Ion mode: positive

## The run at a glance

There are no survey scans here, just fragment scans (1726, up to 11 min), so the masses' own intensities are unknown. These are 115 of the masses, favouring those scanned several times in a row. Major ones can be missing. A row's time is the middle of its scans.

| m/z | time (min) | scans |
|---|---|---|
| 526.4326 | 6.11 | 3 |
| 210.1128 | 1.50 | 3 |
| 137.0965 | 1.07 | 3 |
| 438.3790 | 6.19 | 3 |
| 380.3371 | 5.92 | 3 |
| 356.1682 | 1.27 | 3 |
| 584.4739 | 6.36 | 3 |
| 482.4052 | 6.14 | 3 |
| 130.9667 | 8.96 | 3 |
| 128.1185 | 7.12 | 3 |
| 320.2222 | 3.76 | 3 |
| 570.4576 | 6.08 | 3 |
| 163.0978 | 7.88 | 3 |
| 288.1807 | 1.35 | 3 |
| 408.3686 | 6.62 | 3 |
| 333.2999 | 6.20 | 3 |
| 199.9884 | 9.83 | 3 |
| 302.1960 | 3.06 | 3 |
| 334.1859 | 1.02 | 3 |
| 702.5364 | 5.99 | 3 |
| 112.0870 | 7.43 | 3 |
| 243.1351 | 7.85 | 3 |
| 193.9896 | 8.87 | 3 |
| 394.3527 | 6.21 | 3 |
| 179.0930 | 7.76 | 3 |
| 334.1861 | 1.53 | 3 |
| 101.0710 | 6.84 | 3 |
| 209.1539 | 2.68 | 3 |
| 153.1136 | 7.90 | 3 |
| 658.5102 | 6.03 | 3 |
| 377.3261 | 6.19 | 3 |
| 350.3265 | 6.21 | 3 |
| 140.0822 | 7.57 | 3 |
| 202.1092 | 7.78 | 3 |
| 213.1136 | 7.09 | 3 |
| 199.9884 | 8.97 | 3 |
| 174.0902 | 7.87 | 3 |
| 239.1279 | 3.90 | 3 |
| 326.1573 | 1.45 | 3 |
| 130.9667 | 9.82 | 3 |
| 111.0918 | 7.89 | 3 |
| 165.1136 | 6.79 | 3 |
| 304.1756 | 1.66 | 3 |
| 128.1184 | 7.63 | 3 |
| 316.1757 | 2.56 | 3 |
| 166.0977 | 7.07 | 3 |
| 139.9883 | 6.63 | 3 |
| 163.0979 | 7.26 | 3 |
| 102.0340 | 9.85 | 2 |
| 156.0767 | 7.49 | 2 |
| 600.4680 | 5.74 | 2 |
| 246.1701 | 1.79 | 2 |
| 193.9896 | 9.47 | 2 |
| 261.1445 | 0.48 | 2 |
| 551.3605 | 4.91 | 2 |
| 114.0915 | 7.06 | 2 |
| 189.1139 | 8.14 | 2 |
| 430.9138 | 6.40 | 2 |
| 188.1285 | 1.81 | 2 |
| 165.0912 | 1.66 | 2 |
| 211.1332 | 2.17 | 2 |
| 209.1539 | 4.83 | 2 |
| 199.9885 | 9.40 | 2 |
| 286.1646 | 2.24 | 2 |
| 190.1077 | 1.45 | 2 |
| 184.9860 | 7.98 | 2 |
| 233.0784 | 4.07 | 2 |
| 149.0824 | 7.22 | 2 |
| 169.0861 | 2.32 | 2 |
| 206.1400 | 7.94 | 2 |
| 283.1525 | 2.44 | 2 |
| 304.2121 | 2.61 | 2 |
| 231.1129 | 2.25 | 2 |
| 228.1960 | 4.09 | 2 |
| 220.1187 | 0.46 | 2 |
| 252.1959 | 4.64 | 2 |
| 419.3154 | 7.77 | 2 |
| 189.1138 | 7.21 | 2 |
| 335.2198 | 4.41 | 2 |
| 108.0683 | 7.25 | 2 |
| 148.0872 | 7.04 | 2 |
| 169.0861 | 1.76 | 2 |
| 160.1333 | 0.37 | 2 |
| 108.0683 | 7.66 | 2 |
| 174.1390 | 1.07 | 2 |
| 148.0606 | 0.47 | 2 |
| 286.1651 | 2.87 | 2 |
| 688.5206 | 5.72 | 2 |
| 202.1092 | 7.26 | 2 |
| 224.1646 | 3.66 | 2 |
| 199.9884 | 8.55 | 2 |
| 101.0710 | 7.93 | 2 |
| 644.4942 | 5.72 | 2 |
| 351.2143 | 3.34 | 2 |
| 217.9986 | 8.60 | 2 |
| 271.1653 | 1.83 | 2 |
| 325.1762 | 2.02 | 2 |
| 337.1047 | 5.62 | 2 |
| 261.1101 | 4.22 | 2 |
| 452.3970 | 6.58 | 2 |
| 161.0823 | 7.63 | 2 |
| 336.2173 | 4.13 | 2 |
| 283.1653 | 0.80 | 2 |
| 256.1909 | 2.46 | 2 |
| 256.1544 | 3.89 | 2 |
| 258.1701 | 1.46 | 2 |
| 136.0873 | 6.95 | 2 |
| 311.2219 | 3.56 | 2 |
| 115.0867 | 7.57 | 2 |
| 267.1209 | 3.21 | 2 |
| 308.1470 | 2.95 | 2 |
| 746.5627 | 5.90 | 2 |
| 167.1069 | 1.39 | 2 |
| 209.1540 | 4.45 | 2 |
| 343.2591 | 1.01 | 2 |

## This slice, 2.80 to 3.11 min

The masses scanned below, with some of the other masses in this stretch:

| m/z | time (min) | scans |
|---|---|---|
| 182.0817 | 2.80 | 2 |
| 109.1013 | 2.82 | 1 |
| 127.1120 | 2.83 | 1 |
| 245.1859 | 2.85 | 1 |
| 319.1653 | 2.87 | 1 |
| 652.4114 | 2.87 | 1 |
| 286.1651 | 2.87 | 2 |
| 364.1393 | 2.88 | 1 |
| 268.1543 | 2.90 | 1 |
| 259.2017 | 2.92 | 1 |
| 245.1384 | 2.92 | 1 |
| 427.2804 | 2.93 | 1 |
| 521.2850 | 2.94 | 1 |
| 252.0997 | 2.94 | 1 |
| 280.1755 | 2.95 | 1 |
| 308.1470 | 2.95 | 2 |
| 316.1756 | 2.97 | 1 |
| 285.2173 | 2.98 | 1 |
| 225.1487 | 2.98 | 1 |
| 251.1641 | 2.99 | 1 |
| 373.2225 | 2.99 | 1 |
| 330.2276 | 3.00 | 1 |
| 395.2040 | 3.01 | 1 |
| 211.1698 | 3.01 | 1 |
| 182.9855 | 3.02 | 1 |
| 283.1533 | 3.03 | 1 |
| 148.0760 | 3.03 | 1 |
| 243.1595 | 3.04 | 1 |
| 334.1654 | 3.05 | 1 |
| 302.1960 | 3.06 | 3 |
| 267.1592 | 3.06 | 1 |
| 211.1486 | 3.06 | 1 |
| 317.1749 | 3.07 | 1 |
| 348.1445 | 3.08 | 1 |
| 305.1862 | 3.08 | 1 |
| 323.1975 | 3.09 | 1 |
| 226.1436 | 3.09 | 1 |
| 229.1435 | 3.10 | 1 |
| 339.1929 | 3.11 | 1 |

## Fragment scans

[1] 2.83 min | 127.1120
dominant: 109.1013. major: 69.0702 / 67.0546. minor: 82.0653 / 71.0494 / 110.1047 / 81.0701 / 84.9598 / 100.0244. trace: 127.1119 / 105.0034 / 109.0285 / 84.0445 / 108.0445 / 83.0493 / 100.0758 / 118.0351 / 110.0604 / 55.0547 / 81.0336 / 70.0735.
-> Ion formula C8H15O+; adduct and structure open. Confidence 1.00.
Peaks:
  67.0546 = C5H7+ (C3H8O lost)
  69.0702 = C5H9+ (C3H6O lost)
  71.0494 = C4H7O+ (C4H8 lost)
  81.0701 = C6H9+ (C2H6O lost)
  109.1013 = C8H13+ (H2O lost)
  127.1119 = precursor
Chance of each structure for C8H14O [M+H]+:
  sulcatone, CC(=O)CCC=C(C)C, p=17%
  5-Octen-2-one, CCC=CCCC(C)=O, p=5%
  5-Methyl-5-hepten-2-one, CC=C(C)CCC(C)=O, p=5%
  not listed, p=73%

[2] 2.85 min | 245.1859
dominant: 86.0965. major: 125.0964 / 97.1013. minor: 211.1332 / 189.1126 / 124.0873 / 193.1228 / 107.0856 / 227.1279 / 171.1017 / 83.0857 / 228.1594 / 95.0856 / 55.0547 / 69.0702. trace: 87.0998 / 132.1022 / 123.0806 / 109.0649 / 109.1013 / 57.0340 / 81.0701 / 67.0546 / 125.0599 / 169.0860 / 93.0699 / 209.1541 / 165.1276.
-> Likely formula C12H24N2O3 ([M+H]+, ion C12H25N2O3+). Confidence 0.99. Class: Carboxylic acids and derivatives.
Peaks:
  55.0547 = C4H7+ (C8H18N2O3 lost)
  69.0702 = C5H9+ (C7H16N2O3 lost)
  83.0857 = C6H11+ (C6H14N2O3 lost)
  86.0965 = C5H12N+ (C7H13NO3 lost)
  95.0856 = C7H11+ (C5H14N2O3 lost)
  97.1013 = C7H13+ (C5H12N2O3 lost)
  107.0856 = C8H11+
  109.0649 = C7H9O+
  123.0806 = C8H11O+
  125.0964 = C8H13O+ (C4H12N2O2 lost)
  132.1022 = C6H14NO2+ (C6H11NO lost)
  171.1017 = C9H15O3+ (C3H10N2 lost)
  228.1594 = C12H22NO3+ (NH3 lost)
Chance of each structure for C12H24N2O3 [M+H]+:
  Leucylleucine, CC(C)CC(N)C(=O)NC(CC(C)C)C(=O)O, p=8%
  H-Leu-Ile-OH, CCC(C)C(NC(=O)C(N)CC(C)C)C(=O)O, p=7%
  Isoleucylisoleucine, CCC(C)C(N)C(=O)NC(C(=O)O)C(C)CC, p=4%
  not listed, p=81%

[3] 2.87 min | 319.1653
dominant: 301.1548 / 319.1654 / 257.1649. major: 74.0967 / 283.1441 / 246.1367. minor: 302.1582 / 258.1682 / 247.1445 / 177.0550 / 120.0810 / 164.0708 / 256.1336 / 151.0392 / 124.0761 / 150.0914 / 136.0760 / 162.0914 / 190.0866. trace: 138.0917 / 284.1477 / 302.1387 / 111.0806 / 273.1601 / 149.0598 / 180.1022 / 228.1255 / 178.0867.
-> Likely formula C17H22N2O4 ([M+H]+, ion C17H23N2O4+). Confidence 0.89.
Peaks:
  74.0967 = C4H12N+
  111.0806 = C7H11O+
  120.0810 = C8H10N+ (C9H13NO4 lost)
  124.0761 = C7H10NO+ (C10H13NO3 lost)
  136.0760 = C8H10NO+ (C9H13NO3 lost)
  138.0917 = C8H12NO+ (C9H11NO3 lost)
  149.0598 = C9H9O2+ (C8H14N2O2 lost)
  150.0914 = C9H12NO+ (C8H11NO3 lost)
  151.0392 = C8H7O3+ (C9H16N2O lost)
  162.0914 = C10H12NO+ (C7H11NO3 lost)
  164.0708 = C9H10NO2+ (C8H13NO2 lost)
  177.0550 = C10H9O3+ (C7H14N2O lost)
  190.0866 = C11H12NO2+ (C6H11NO2 lost)
  246.1367 = C14H18N2O2+•
  247.1445 = C14H19N2O2+ (C3H4O2 lost)
  256.1336 = C16H18NO2+ (CH5NO2 lost)
  257.1649 = C16H21N2O+ (CH2O3 lost)
  273.1601 = C16H21N2O2+ (CH2O2 lost)
  283.1441 = C17H19N2O2+ (2 H2O lost)
  301.1548 = C17H21N2O3+ (H2O lost)
  302.1387 = C17H20NO4+ (NH3 lost)
  319.1654 = precursor

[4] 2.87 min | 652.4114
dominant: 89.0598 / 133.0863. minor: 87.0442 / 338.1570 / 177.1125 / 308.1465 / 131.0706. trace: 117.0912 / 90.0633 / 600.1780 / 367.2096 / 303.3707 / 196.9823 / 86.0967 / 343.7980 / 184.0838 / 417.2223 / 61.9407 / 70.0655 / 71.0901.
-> [M+NH4]+ of C28H58O15, probably HO-PEG14-OH, OCCOCCOCCOCCOCCOCCOCCOCCOCCOCCOCCOCCOCCOCCO. Confidence 0.83.
Peaks:
  87.0442 = C4H7O2+
  89.0598 = C4H9O2+ (*CCOCCO)
  117.0912 = C6H13O2+
  131.0706 = C6H11O3+
  133.0863 = C6H13O3+ (*CCOCCOCCO)
  177.1125 = C8H17O4+ (*CCOCCOCCOCCO)
Chance of each structure for C28H58O15 [M+NH4]+:
  HO-PEG14-OH, OCCOCCOCCOCCOCCOCCOCCOCCOCCOCCOCCOCCOCCOCCO, p=83%
  not listed, p=17%

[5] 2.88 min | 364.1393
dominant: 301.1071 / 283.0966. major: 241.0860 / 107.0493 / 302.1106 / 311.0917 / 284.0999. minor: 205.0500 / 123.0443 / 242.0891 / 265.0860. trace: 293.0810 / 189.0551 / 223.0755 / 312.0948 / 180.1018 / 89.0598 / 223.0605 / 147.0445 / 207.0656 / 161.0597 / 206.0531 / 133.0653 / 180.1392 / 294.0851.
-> Likely formula C18H18O7 ([M+NH4]+, ion C18H22NO7+). Confidence 0.99.
Peaks:
  107.0493 = C7H7O+
  123.0443 = C7H7O2+
  189.0551 = C11H9O3+ (C7H13NO4 lost)
  205.0500 = C11H9O4+ (C7H13NO3 lost)
  223.0755 = C15H11O2+
  241.0860 = C15H13O3+ (C3H9NO4 lost)
  265.0860 = C17H13O3+
  283.0966 = C17H15O4+
  293.0810 = C18H13O4+
  301.1071 = C17H17O5+ (CH5NO2 lost)
  311.0917 = C18H15O5+ (2 H2O + NH3 lost)

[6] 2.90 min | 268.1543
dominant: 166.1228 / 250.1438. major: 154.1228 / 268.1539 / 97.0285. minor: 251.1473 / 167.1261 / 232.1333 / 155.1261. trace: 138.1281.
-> Ion formula C14H22NO4+; adduct and structure open. Confidence 0.99.
Peaks:
  97.0285 = C5H5O2+ (C9H17NO2 lost)
  138.1281 = C9H16N+ (C5H6O4 lost)
  154.1228 = C9H16NO+ (C5H6O3 lost)
  166.1228 = C10H16NO+ (C4H6O3 lost)
  232.1333 = C14H18NO2+ (2 H2O lost)
  250.1438 = C14H20NO3+ (H2O lost)
  268.1539 = precursor

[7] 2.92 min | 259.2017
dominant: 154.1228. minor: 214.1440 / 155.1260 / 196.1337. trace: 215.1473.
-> Tentative composition C13H27N2O3+. Confidence 0.83.
Peaks:
  154.1228 = C9H16NO+ (C4H11NO2 lost)
  196.1337 = C11H18NO2+
  214.1440 = C11H20NO3+ (C2H7N lost)
Chance of each structure for C13H23NO3 [M+NH4]+:
  2-[1-[(butanoylamino)methyl]cyclohexyl]acetic acid, CCCC(=O)NCC1(CC(=O)O)CCCCC1, p=49%
  2-[1-[(2-methylpropanoylamino)methyl]cyclohexyl]acetic acid, CC(C)C(=O)NCC1(CC(=O)O)CCCCC1, p=3%
  not listed, p=48%

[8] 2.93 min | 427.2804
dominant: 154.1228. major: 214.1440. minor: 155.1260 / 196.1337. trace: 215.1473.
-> Ion formula C22H39N2O6+; adduct and structure open. Confidence 0.99.
Peaks:
  154.1228 = C9H16NO+
  196.1337 = C11H18NO2+
  214.1440 = C11H20NO3+

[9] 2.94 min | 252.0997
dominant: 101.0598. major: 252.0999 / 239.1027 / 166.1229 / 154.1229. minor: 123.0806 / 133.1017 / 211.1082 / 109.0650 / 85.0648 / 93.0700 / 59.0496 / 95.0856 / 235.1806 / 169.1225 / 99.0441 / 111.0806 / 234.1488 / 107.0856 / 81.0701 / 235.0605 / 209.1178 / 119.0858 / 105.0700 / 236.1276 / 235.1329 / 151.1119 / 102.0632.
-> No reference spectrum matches. No confident formula. Losses from the precursor: H3PO4 to 154.1229, C2H8NO4P to 111.0806. Small ions: 169.1225 C10H17O2+, 154.1229 C9H16NO+, 133.1017 C10H13+, 123.0806 C8H11O+, 119.0858 C9H11+, 111.0806 C7H11O+, 109.0650 C7H9O+, 107.0856 C8H11+, 105.0700 C8H9+, 101.0598 C5H9O2+, 99.0441 C5H7O2+, 95.0856 C7H11+, 93.0700 C7H9+, 85.0648 C5H9O+, 81.0701 C6H9+, 59.0496 C3H7O+.

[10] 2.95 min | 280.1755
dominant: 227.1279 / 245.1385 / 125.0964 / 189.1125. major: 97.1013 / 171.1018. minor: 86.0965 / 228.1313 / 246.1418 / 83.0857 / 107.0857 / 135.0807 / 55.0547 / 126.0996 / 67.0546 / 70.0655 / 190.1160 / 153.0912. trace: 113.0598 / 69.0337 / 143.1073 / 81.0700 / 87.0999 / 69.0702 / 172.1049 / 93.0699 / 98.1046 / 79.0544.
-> Likely formula C12H22O6 ([M+NH4]+, ion C12H26NO6+). Confidence 0.99.
Peaks:
  55.0547 = C4H7+
  67.0546 = C5H7+
  69.0337 = C4H5O+
  83.0857 = C6H11+ (C6H15NO6 lost)
  97.1013 = C7H13+ (C5H13NO6 lost)
  107.0857 = C8H11+
  113.0598 = C6H9O2+
  125.0964 = C8H13O+
  135.0807 = C9H11O+
  143.1073 = C8H15O2+ (C4H11NO4 lost)
  153.0912 = C9H13O2+
  171.1018 = C9H15O3+
  189.1125 = C9H17O4+ (C3H9NO2 lost)
  227.1279 = C12H19O4+ (2 H2O + NH3 lost)
  245.1385 = C12H21O5+ (H2O + NH3 lost)

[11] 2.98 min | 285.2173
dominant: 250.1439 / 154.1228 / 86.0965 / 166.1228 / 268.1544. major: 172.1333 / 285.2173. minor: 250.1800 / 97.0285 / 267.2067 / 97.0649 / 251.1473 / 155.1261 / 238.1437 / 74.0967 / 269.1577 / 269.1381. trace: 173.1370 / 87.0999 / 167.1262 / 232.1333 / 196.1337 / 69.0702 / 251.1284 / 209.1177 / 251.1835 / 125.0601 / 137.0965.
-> Likely formula C15H28N2O3 ([M+H]+, ion C15H29N2O3+). Confidence 0.96. Class: Carboxylic acids and derivatives.
Peaks:
  69.0702 = C5H9+
  74.0967 = C4H12N+
  86.0965 = C5H12N+ (C10H17NO3 lost)
  97.0285 = C5H5O2+ (C10H24N2O lost)
  97.0649 = C6H9O+ (C9H20N2O2 lost)
  154.1228 = C9H16NO+ (C6H13NO2 lost)
  166.1228 = C10H16NO+ (C5H13NO2 lost)
  172.1333 = C9H18NO2+ (C6H11NO lost)
  196.1337 = C11H18NO2+ (C4H11NO lost)
  250.1800 = C15H24NO2+ (H2O + NH3 lost)
  267.2067 = C15H27N2O2+ (H2O lost)
  285.2173 = precursor
Chance of each structure for C15H28N2O3 [M+H]+:
  CC(C)CC(N)C(=O)NCC1(CC(=O)O)CCCCC1, p=32%
  not listed, p=68%

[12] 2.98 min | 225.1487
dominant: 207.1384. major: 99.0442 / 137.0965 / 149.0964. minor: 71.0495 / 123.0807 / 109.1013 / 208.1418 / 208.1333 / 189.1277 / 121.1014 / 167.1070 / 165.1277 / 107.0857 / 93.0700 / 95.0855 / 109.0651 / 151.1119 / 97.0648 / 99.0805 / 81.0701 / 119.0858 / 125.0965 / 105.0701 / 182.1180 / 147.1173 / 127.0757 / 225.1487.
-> Ion formula C13H21O3+; adduct and structure open. Confidence 1.00.
Peaks:
  71.0495 = C4H7O+ (C9H14O2 lost)
  81.0701 = C6H9+ (C7H12O3 lost)
  93.0700 = C7H9+ (C6H12O3 lost)
  95.0855 = C7H11+ (C6H10O3 lost)
  97.0648 = C6H9O+ (C7H12O2 lost)
  99.0442 = C5H7O2+ (C8H14O lost)
  99.0805 = C6H11O+ (C7H10O2 lost)
  105.0701 = C8H9+ (C5H12O3 lost)
  107.0857 = C8H11+ (C5H10O3 lost)
  109.0651 = C7H9O+ (C6H12O2 lost)
  109.1013 = C8H13+ (C5H8O3 lost)
  119.0858 = C9H11+ (C4H10O3 lost)
  121.1014 = C9H13+ (C4H8O3 lost)
  123.0807 = C8H11O+ (C5H10O2 lost)
  125.0965 = C8H13O+ (C5H8O2 lost)
  127.0757 = C7H11O2+ (C6H10O lost)
  137.0965 = C9H13O+ (C4H8O2 lost)
  147.1173 = C11H15+ (C2H6O3 lost)
  149.0964 = C10H13O+ (C3H8O2 lost)
  151.1119 = C10H15O+ (C3H6O2 lost)
  165.1277 = C11H17O+ (C2H4O2 lost)
  167.1070 = C10H15O2+ (C3H6O lost)
  189.1277 = C13H17O+ (2 H2O lost)
  207.1384 = C13H19O2+ (H2O lost)
  225.1487 = precursor

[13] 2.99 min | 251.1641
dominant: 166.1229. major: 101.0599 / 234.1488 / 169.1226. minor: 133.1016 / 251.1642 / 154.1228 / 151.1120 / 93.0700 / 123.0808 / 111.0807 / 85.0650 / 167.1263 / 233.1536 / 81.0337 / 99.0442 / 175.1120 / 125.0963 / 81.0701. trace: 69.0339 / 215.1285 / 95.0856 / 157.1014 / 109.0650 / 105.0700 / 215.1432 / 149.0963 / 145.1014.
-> Ion formula C15H23O3+; adduct and structure open. Some main peaks are unassigned, so the spectrum may be mixed.

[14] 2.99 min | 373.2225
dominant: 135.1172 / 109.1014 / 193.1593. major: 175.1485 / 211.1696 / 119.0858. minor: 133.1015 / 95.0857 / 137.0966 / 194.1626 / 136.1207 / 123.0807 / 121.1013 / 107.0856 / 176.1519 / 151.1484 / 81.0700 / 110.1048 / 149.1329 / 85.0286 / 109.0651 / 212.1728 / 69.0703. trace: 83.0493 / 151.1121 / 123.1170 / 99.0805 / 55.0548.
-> Likely formula C19H32O7 ([M+H]+, ion C19H33O7+). Confidence 0.98.
Peaks:
  69.0703 = C5H9+
  81.0700 = C6H9+
  83.0493 = C5H7O+
  85.0286 = C4H5O2+
  95.0857 = C7H11+
  99.0805 = C6H11O+
  107.0856 = C8H11+
  109.0651 = C7H9O+
  109.1014 = C8H13+
  119.0858 = C9H11+
  121.1013 = C9H13+
  123.0807 = C8H11O+
  123.1170 = C9H15+
  133.1015 = C10H13+
  135.1172 = C10H15+
  137.0966 = C9H13O+
  149.1329 = C11H17+
  151.1121 = C10H15O+
  151.1484 = C11H19+
  175.1485 = C13H19+ (C6H14O7 lost)
  193.1593 = C13H21O+ (C6H12O6 lost)
  211.1696 = C13H23O2+ (C6H10O5 lost)
Chance of each structure for C19H32O7 [M+H]+:
  CC1=CC(=O)CC(C)(C)C1CCC(C)OC1OC(CO)C(O)C(O)C1O, p=12%
  not listed, p=88%

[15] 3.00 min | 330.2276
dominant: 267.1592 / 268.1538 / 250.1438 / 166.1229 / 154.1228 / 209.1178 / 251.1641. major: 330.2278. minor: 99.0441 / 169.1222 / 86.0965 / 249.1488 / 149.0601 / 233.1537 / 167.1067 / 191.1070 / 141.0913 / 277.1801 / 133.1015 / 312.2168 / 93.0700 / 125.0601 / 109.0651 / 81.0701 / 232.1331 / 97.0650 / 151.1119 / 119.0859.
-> Ion formula C17H32NO5+; adduct and structure open. Confidence 0.91.
Peaks:
  81.0701 = C6H9+
  86.0965 = C5H12N+
  93.0700 = C7H9+
  97.0650 = C6H9O+
  99.0441 = C5H7O2+
  109.0651 = C7H9O+
  119.0859 = C9H11+
  125.0601 = C7H9O2+
  133.1015 = C10H13+
  141.0913 = C8H13O2+ (C9H19NO3 lost)
  149.0601 = C9H9O2+
  151.1119 = C10H15O+ (C7H17NO4 lost)
  154.1228 = C9H16NO+ (C8H16O4 lost)
  166.1229 = C10H16NO+ (C7H16O4 lost)
  167.1067 = C10H15O2+ (C7H17NO3 lost)
  169.1222 = C10H17O2+ (C7H15NO3 lost)
  232.1331 = C14H18NO2+
  233.1537 = C15H21O2+
  249.1488 = C15H21O3+
  250.1438 = C14H20NO3+
  251.1641 = C15H23O3+
  267.1592 = C15H23O4+
  268.1538 = C14H22NO4+
  277.1801 = C17H25O3+ (2 H2O + NH3 lost)
  312.2168 = C17H30NO4+ (H2O lost)
  330.2278 = precursor

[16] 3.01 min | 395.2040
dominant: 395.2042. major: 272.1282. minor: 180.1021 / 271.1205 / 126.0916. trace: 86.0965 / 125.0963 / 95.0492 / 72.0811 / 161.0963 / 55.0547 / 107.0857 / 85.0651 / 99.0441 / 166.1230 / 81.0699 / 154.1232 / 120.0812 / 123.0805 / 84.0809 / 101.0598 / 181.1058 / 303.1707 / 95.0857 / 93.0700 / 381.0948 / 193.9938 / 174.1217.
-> Elutes with scan 14, and the two masses fit one molecule, C19H32O7, as [M+H]+ there and [M+Na]+ here. Going by this scan only: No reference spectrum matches. No confident formula. Small ions: 166.1230 C10H16NO+, 154.1232 C9H16NO+, 126.0916 C7H12NO+, 125.0963 C8H13O+, 123.0805 C8H11O+, 120.0812 C8H10N+, 107.0857 C8H11+, 99.0441 C5H7O2+, 95.0492 C6H7O+, 86.0965 C5H12N+, 85.0651 C5H9O+, 84.0809 C5H10N+, 81.0699 C6H9+, 72.0811 C4H10N+, 55.0547 C4H7+.

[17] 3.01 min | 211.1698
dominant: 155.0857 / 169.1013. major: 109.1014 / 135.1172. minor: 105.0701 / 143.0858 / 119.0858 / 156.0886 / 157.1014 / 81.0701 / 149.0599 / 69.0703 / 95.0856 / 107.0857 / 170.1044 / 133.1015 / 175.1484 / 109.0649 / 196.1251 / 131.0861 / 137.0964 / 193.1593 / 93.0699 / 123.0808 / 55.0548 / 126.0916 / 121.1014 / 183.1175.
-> Likely formula C13H22O2 ([M+H]+, ion C13H23O2+). Some main peaks are unassigned, so the spectrum may be mixed.

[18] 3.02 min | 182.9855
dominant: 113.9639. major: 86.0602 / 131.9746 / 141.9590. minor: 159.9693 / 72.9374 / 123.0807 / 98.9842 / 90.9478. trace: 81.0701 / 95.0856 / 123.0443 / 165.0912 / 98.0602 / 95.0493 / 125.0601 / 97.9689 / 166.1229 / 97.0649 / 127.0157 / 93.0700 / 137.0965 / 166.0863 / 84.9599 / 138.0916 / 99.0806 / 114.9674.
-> Reads as inorganic or metal-containing ion. Confidence 0.80.

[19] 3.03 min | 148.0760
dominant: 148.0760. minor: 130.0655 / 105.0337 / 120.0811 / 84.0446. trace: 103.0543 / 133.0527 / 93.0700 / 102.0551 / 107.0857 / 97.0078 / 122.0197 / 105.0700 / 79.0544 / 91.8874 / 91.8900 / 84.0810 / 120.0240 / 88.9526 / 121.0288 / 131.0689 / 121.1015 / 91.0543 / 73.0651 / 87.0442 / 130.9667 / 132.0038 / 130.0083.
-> Likely formula C9H9NO ([M+H]+, ion C9H10NO+). Confidence 0.96.
Peaks:
  79.0544 = C6H7+ (C3H3NO lost)
  84.0446 = C4H6NO+ (C5H4 lost)
  91.0543 = C7H7+ (C2H3NO lost)
  93.0700 = C7H9+ (C2HNO lost)
  103.0543 = C8H7+ (CH3NO lost)
  105.0337 = C7H5O+ (C2H5N lost)
  105.0700 = C8H9+ (HNCO lost)
  120.0811 = C8H10N+ (CO lost)
  130.0655 = C9H8N+ (H2O lost)
  133.0527 = C8H7NO+•
  148.0760 = precursor
Chance of each structure for C9H9NO [M+H]+:
  3-methyl-2-oxindole, CC1C(O)=Nc2ccccc21, p=12%
  not listed, p=88%

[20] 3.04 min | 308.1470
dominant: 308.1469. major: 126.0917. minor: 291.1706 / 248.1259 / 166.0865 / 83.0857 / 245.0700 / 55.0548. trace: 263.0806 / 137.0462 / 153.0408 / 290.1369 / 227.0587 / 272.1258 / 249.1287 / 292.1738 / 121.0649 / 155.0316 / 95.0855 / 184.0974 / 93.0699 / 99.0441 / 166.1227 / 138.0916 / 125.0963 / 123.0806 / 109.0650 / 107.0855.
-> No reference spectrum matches. No confident formula. Losses from the precursor: C2H4O2 to 248.1259. Small ions: 166.0865 C9H12NO2+, 137.0462 C5H5N4O+, 126.0917 C7H12NO+, 121.0649 C8H9O+, 83.0857 C6H11+, 55.0548 C4H7+.

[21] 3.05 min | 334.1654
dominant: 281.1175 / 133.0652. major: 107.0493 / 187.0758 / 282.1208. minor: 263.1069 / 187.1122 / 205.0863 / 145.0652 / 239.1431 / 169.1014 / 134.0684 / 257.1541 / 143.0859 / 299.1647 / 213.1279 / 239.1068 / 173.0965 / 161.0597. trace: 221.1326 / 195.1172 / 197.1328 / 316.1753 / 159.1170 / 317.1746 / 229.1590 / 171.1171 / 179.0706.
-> Likely formula C18H20O5 ([M+NH4]+, ion C18H24NO5+). Confidence 0.99.
Peaks:
  107.0493 = C7H7O+
  133.0652 = C9H9O+
  143.0859 = C11H11+ (C7H13NO5 lost)
  145.0652 = C10H9O+ (C8H15NO4 lost)
  159.1170 = C12H15+ (C6H9NO5 lost)
  161.0597 = C10H9O2+ (C8H15NO3 lost)
  169.1014 = C13H13+ (C5H11NO5 lost)
  173.0965 = C12H13O+ (C6H11NO4 lost)
  187.0758 = C12H11O2+ (C6H13NO3 lost)
  187.1122 = C13H15O+ (C5H9NO4 lost)
  195.1172 = C15H15+ (C3H9NO5 lost)
  197.1328 = C15H17+ (C3H7NO5 lost)
  205.0863 = C12H13O3+ (C6H11NO2 lost)
  213.1279 = C15H17O+ (C3H7NO4 lost)
  221.1326 = C17H17+
  239.1068 = C16H15O2+
  239.1431 = C17H19O+ (CH5NO4 lost)
  257.1541 = C17H21O2+ (CH3NO3 lost)
  263.1069 = C18H15O2+
  281.1175 = C18H17O3+ (2 H2O + NH3 lost)

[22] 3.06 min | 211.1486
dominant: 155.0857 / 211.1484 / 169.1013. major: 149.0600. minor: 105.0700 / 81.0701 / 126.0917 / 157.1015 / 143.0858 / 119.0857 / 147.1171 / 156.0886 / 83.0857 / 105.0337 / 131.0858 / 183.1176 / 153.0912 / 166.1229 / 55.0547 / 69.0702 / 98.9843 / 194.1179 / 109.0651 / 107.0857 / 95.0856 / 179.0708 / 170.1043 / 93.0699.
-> Ion formula C16H19+; adduct and structure open. Confidence 0.99.
Peaks:
  55.0547 = C4H7+ (C12H12 lost)
  69.0702 = C5H9+ (C11H10 lost)
  81.0701 = C6H9+ (C10H10 lost)
  83.0857 = C6H11+ (C10H8 lost)
  93.0699 = C7H9+ (C9H10 lost)
  95.0856 = C7H11+ (C9H8 lost)
  105.0700 = C8H9+ (C8H10 lost)
  107.0857 = C8H11+ (C8H8 lost)
  119.0857 = C9H11+ (C7H8 lost)
  131.0858 = C10H11+ (C6H8 lost)
  143.0858 = C11H11+ (C5H8 lost)
  147.1171 = C11H15+ (C5H4 lost)
  155.0857 = C12H11+ (C4H8 lost)
  157.1015 = C12H13+ (C4H6 lost)
  169.1013 = C13H13+ (C3H6 lost)
  183.1176 = C14H15+ (C2H4 lost)
  211.1484 = precursor

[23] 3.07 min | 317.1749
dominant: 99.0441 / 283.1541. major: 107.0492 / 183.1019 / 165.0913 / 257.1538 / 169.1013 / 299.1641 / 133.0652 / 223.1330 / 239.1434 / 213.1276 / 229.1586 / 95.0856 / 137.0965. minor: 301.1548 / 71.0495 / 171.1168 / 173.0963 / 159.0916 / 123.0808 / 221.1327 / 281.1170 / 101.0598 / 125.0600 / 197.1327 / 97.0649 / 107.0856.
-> Ion formula C19H25O4+; adduct and structure open. Confidence 0.98.
Peaks:
  71.0495 = C4H7O+
  95.0856 = C7H11+
  97.0649 = C6H9O+
  99.0441 = C5H7O2+
  101.0598 = C5H9O2+
  107.0492 = C7H7O+
  107.0856 = C8H11+
  123.0808 = C8H11O+ (C11H14O3 lost)
  125.0600 = C7H9O2+ (C12H16O2 lost)
  133.0652 = C9H9O+ (C10H16O3 lost)
  137.0965 = C9H13O+ (C10H12O3 lost)
  165.0913 = C10H13O2+ (C9H12O2 lost)
  169.1013 = C13H13+ (C6H12O4 lost)
  171.1168 = C13H15+ (C6H10O4 lost)
  173.0963 = C12H13O+ (C7H12O3 lost)
  183.1019 = C10H15O3+ (C9H10O lost)
  197.1327 = C15H17+ (C4H8O4 lost)
  213.1276 = C15H17O+ (C4H8O3 lost)
  221.1327 = C17H17+
  223.1330 = C13H19O3+ (C6H6O lost)
  229.1586 = C16H21O+ (C3H4O3 lost)
  239.1434 = C17H19O+ (C2H6O3 lost)
  257.1538 = C17H21O2+ (C2H4O2 lost)
  299.1641 = C19H23O3+ (H2O lost)

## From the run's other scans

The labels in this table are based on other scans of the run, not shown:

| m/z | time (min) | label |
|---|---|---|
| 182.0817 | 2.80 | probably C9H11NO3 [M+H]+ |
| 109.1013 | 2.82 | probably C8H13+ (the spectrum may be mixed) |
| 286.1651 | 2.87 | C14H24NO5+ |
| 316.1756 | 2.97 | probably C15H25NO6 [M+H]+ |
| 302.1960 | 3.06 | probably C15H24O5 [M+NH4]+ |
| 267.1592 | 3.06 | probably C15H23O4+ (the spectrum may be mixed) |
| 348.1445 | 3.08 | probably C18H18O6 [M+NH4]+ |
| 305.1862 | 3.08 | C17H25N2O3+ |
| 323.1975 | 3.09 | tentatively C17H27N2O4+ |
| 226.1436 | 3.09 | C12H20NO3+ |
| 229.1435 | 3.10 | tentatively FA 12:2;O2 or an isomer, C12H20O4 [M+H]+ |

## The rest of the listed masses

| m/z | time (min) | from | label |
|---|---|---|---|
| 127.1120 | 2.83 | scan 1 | C8H15O+ |
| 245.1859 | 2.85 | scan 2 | probably C12H24N2O3 [M+H]+ |
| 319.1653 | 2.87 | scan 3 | probably C17H22N2O4 [M+H]+ |
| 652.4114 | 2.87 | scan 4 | likely HO-PEG14-OH, C28H58O15 [M+NH4]+, usually a lab contaminant |
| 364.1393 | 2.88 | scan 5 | probably C18H18O7 [M+NH4]+ |
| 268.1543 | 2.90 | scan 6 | C14H22NO4+ |
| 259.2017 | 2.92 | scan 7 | tentatively C13H27N2O3+ |
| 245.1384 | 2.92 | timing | probably [M+H-H2O]+ of the molecule that gives 280.1755 (C12H22O6) |
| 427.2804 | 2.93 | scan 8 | C22H39N2O6+ |
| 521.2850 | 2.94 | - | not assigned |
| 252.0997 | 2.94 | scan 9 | not assigned |
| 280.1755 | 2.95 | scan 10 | probably C12H22O6 [M+NH4]+ |
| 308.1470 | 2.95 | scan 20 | not assigned |
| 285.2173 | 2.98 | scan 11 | probably C15H28N2O3 [M+H]+ |
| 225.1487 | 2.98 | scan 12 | C13H21O3+ |
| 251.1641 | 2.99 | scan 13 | probably C15H23O3+ (the spectrum may be mixed) |
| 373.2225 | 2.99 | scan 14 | probably C19H32O7 [M+H]+ |
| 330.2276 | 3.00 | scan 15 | C17H32NO5+ |
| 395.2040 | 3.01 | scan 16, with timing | probably [M+Na]+ of the molecule that gives 373.2225 (C19H32O7) |
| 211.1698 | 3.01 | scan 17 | probably C13H22O2 [M+H]+ (the spectrum may be mixed) |
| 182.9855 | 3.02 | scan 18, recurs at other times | probably an inorganic or metal-containing ion (perhaps background, or a peak's tail) |
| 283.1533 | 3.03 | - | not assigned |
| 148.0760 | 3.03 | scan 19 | probably C9H9NO [M+H]+ |
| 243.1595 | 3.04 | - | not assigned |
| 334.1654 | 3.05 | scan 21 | probably C18H20O5 [M+NH4]+ |
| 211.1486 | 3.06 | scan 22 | C16H19+ |
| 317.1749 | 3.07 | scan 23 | C19H25O4+ |
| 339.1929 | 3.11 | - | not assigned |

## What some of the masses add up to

- At 2.95 min, 2 masses probably come from one molecule, C12H22O6: 280.1755 [M+NH4]+ and 245.1384 [M+H-H2O]+.
- At 2.99 min, 2 masses probably come from one molecule, C19H32O7: 373.2225 [M+H]+ and 395.2040 [M+Na]+.